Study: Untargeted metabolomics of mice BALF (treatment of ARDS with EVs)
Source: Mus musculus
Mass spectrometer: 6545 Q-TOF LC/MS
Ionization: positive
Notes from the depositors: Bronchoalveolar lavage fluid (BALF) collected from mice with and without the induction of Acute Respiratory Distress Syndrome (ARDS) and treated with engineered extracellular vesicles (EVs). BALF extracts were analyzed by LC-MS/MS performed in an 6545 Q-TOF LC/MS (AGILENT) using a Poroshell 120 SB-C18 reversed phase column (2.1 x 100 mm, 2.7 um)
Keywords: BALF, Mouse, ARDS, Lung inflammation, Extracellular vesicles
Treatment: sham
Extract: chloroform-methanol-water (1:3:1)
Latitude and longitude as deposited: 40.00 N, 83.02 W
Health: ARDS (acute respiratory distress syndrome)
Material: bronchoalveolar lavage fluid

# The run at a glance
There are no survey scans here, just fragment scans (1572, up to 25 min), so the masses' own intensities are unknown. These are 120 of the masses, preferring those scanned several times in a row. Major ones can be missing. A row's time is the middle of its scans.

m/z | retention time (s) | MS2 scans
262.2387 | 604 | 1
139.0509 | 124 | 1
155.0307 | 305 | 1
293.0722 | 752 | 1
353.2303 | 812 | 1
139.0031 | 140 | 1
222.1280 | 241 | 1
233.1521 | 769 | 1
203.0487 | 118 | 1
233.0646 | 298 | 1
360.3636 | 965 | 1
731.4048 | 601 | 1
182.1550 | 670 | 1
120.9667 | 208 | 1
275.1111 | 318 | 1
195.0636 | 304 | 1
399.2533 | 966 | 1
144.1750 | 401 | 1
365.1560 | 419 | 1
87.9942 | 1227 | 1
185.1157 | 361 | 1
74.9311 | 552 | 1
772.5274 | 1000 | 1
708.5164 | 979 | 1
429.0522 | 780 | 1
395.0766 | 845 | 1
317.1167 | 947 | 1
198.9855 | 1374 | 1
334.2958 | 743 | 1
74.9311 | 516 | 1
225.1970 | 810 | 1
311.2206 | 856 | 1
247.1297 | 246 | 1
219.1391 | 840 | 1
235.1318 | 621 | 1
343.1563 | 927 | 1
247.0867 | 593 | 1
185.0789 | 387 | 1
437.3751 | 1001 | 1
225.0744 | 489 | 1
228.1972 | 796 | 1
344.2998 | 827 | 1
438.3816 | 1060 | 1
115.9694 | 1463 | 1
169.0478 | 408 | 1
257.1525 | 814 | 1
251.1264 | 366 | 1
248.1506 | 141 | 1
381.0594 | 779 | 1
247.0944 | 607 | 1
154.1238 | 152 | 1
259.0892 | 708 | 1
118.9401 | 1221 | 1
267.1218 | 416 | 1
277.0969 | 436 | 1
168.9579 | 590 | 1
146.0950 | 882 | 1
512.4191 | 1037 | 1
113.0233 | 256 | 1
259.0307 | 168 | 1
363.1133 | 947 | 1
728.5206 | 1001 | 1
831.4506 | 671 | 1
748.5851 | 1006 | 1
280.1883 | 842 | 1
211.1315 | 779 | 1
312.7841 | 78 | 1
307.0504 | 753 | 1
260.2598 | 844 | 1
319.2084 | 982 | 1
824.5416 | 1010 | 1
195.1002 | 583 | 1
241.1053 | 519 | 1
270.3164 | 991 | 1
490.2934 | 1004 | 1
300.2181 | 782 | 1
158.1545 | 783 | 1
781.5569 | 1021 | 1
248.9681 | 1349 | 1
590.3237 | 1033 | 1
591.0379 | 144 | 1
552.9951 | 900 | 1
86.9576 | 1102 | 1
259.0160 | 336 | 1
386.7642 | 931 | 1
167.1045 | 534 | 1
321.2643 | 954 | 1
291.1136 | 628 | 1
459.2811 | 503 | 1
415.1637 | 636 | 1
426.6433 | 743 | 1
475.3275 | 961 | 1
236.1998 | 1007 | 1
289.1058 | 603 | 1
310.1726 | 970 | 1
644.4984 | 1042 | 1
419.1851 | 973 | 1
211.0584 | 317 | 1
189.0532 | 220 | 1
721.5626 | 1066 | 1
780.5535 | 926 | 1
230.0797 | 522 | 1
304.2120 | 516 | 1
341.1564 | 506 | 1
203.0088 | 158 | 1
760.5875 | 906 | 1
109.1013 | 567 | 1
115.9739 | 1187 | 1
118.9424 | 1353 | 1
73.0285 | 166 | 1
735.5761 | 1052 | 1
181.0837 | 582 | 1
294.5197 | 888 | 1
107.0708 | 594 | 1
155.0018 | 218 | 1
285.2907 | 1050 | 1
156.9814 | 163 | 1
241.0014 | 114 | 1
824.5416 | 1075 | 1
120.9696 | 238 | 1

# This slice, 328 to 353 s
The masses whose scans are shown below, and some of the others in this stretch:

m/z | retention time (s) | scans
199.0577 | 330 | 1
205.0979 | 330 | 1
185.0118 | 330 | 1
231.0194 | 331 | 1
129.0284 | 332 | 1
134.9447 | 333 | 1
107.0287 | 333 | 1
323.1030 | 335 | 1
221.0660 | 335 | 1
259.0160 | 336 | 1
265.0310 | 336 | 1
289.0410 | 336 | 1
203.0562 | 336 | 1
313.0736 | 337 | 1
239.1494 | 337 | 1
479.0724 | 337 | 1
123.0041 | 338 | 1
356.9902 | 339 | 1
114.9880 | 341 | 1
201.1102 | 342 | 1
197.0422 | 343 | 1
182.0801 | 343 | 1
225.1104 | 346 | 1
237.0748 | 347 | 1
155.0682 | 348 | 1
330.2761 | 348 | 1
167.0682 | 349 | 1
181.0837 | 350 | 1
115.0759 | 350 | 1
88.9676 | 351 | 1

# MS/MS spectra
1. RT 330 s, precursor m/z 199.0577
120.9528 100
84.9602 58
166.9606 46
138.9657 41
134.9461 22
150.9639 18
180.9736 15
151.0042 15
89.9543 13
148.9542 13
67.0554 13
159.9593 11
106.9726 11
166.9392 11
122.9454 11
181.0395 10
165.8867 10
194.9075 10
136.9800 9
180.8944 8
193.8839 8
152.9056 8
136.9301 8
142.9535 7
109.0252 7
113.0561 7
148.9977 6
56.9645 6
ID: No confident match or formula.

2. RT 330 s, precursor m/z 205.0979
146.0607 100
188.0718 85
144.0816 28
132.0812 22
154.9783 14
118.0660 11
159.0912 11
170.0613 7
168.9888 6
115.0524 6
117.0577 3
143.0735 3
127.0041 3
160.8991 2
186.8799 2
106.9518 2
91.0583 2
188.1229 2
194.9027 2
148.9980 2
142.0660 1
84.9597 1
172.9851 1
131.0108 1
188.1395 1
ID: [M+H]+, C11H12N2O2, C(=O)(O)C(N)Cc1c[nH]c2ccccc12, Tryptophan [level 2] The spectrum does not separate it from O=C(O)CNCc1c[nH]c2ccccc12. Class: Organoheterocyclic compounds / Indoles and derivatives.
Peaks:
- 188.0718 C11H10NO2+
- 170.0613 C11H8NO+
- 159.0912 C10H11N2+
- 146.0607 C9H8NO+
- 144.0816 C10H10N+
- 142.0660 C10H8N+
- 132.0812 C9H10N+
- 118.0660 C8H8N+

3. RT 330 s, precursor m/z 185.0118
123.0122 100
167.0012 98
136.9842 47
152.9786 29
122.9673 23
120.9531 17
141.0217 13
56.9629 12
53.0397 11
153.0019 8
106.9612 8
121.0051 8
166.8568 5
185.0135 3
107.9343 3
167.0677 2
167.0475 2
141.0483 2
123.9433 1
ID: Precursor loses H2O to 167.0012, CO2 to 141.0217.

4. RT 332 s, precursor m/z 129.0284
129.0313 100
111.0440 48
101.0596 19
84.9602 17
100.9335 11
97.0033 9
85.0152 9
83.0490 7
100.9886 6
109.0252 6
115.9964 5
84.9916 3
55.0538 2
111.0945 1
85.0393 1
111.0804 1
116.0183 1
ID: Reads as inorganic or metal-containing ion. This scan alone may not settle the call.

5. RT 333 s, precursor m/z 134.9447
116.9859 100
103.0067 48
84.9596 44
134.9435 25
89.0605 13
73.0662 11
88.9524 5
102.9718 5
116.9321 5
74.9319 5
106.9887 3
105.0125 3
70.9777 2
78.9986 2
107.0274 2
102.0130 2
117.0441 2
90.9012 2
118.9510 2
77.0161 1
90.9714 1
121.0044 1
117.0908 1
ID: Reads as inorganic or metal-containing ion.

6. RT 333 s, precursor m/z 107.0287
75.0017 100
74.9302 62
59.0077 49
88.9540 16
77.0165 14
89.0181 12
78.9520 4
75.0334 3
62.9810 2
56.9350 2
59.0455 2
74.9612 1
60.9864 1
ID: Precursor loses H2O to 89.0181, CH4O to 75.0017.

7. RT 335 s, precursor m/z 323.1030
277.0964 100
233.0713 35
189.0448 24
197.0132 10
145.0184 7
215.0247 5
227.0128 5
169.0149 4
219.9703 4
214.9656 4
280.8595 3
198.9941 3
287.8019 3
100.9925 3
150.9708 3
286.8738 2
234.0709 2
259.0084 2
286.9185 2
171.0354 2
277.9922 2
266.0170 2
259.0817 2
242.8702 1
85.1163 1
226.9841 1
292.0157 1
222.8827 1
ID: Reads as metal adduct ion.

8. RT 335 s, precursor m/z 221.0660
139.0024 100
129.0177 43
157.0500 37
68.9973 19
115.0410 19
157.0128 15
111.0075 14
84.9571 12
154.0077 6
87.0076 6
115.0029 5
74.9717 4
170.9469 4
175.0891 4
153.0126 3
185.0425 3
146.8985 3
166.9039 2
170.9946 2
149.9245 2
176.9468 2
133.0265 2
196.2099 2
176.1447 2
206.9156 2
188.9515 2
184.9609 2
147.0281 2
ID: Ion C8H13O7+, likely [M+H]+ of C8H12O7; structure open. Class: Carboxylic acids and derivatives.
Structure candidates for C8H12O7 [M+H]+, most likely first:
- 2-(2-ethoxy-2-oxoethyl)-2-hydroxybutanedioic acid, CCOC(=O)CC(O)(CC(=O)O)C(=O)O (0.40)
- Citronensauredimethylester, COC(=O)CC(O)(CC(=O)OC)C(=O)O (0.04)
- 3-ethoxycarbonyl-3-hydroxypentanedioic acid, CCOC(=O)C(O)(CC(=O)O)CC(=O)O (0.03)
- not listed (0.53)
Peaks:
- 157.0500 C7H9O4+
- 157.0128 C6H5O5+
- 129.0177 C5H5O4+
- 115.0029 C4H3O4+
- 111.0075 C5H3O3+
- 87.0076 C3H3O3+
- 68.9973 C3HO2+

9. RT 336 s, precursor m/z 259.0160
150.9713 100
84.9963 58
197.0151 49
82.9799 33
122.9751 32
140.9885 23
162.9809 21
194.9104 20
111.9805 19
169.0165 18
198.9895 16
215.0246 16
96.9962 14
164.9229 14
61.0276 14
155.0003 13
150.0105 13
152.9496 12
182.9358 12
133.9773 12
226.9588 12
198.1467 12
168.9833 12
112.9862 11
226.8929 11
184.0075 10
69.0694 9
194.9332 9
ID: Precursor loses CO2 to 215.0246.

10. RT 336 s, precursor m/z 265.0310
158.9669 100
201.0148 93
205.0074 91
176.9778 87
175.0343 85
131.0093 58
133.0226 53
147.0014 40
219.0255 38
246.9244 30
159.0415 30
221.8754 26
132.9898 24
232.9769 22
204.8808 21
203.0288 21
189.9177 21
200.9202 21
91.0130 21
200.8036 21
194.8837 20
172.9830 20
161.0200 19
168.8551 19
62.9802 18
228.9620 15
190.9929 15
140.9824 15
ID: Appears at about the same time as scan 8, and together they fit one molecule, C8H12O7, as [M+H]+ there and [M+2Na-H]+ here. From this scan alone: Precursor loses CH2O2 to 219.0255, CH2O2 + H2O to 201.0148.

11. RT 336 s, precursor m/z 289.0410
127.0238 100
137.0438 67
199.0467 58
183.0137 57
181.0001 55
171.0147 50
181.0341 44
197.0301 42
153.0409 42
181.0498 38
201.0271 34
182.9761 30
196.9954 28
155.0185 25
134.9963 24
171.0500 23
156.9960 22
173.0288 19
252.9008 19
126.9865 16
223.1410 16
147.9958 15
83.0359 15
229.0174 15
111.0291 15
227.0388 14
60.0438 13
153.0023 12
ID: Precursor loses C6H10O5 to 126.9865.

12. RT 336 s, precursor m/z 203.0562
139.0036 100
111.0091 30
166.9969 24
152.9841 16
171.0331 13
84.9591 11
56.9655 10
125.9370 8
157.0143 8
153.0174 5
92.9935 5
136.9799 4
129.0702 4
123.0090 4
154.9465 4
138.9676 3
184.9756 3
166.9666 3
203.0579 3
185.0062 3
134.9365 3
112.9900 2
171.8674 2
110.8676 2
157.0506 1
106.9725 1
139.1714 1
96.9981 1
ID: Ion C8H11O6+, likely [M+H]+ of C8H10O6; structure open.
Peaks:
- 203.0579 C8H11O6+ (precursor)
- 157.0143 C6H5O5+
- 111.0091 C5H3O3+

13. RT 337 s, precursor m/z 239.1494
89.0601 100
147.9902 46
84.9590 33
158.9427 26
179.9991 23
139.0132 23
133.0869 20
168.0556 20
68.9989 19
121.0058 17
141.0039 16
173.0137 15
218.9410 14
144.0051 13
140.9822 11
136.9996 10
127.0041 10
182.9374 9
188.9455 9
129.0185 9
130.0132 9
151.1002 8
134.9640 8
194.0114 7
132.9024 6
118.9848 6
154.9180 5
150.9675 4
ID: Tentatively pentaethylene glycol, OCCOCCOCCOCCOCCO or a related isomer (C10H22O6, [M+H]+). Much of the strong signal is not assigned to this ion.

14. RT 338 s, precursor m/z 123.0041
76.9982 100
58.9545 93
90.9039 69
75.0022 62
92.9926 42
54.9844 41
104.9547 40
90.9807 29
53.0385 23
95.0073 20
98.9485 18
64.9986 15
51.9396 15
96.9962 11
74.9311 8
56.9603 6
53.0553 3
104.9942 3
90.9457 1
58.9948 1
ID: Precursor loses CH2O to 92.9926, CH2O2 to 76.9982.

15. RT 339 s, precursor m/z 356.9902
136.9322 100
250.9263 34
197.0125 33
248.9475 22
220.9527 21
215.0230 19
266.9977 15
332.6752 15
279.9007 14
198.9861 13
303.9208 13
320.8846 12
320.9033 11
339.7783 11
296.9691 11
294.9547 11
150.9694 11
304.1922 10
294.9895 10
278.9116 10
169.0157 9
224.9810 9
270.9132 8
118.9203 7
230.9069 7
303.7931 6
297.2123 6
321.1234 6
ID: Ranked ion formulas (unconfirmed): C11H12NaO8P2+, score 0.26. Precursor loses C2H4O2 to 296.9691.

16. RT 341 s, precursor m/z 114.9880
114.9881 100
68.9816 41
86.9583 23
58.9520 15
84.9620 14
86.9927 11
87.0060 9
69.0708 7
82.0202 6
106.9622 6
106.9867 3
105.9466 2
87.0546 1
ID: Reads as inorganic or metal-containing ion.

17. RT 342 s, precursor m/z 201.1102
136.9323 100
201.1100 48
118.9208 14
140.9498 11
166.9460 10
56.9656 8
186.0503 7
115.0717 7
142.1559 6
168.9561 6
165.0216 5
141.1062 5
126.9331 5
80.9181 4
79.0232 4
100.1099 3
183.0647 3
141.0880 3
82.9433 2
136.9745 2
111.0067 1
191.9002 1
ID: Reads as inorganic or metal-containing ion. This scan alone may not settle the call.

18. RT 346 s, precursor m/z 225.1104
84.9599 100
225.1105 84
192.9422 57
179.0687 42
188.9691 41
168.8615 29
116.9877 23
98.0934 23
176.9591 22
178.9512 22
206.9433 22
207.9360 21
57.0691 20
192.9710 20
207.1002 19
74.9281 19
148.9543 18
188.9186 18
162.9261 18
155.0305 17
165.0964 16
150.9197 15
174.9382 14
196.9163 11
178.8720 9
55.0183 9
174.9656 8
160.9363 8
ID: Ion formula probably C10H18NaO4+. This spectrum alone may not be enough to confirm it. Much of the strong signal is not assigned to this ion.

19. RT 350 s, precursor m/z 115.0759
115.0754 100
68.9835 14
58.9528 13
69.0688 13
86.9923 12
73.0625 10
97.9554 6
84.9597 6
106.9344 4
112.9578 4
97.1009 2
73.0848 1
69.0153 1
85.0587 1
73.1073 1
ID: Ion C6H11O2+, likely [M+H]+ of C6H10O2; structure open.

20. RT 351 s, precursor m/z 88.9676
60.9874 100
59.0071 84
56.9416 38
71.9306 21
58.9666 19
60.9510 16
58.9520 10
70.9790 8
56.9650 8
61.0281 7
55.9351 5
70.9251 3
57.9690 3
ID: Reads as inorganic or metal-containing ion.

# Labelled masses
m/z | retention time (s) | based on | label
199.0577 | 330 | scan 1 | unknown
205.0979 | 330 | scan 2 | putatively Tryptophan or an isomer, C11H12N2O2 [M+H]+
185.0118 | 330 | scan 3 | unknown
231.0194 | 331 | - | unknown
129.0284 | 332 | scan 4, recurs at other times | probably an inorganic or metal-containing ion (perhaps background, or a peak's tail)
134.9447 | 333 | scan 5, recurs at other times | probably an inorganic or metal-containing ion (perhaps background, or a peak's tail)
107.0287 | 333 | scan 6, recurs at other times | unknown (perhaps background, or a peak's tail)
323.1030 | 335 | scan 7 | probably a metal adduct ion
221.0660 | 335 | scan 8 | probably C8H12O7 [M+H]+
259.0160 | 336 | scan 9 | unknown
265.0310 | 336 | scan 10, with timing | probably [M+2Na-H]+ of the molecule that gives 221.0660 (C8H12O7)
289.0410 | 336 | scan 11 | unknown
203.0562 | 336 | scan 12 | probably C8H10O6 [M+H]+
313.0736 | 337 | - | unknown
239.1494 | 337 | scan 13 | tentatively pentaethylene glycol or an isomer, C10H22O6 [M+H]+ (the spectrum may be mixed), usually a lab contaminant
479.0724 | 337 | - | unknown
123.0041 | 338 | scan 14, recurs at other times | unknown (perhaps background, or a peak's tail)
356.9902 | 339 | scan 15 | unknown
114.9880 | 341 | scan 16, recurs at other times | probably an inorganic or metal-containing ion (perhaps background, or a peak's tail)
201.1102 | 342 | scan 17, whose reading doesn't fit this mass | unknown
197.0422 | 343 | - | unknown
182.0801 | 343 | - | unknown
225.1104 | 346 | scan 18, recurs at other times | tentatively C10H18NaO4+ (the spectrum may be mixed) (perhaps background, or a peak's tail)
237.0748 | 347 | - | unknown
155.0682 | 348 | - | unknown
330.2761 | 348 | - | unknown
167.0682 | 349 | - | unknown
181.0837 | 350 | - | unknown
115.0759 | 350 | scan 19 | probably C6H10O2 [M+H]+
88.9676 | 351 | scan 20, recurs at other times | probably an inorganic or metal-containing ion (perhaps background, or a peak's tail)

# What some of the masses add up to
- At 335 s, 2 masses probably come from one molecule, C8H12O7: 221.0660 [M+H]+ and 265.0310 [M+2Na-H]+.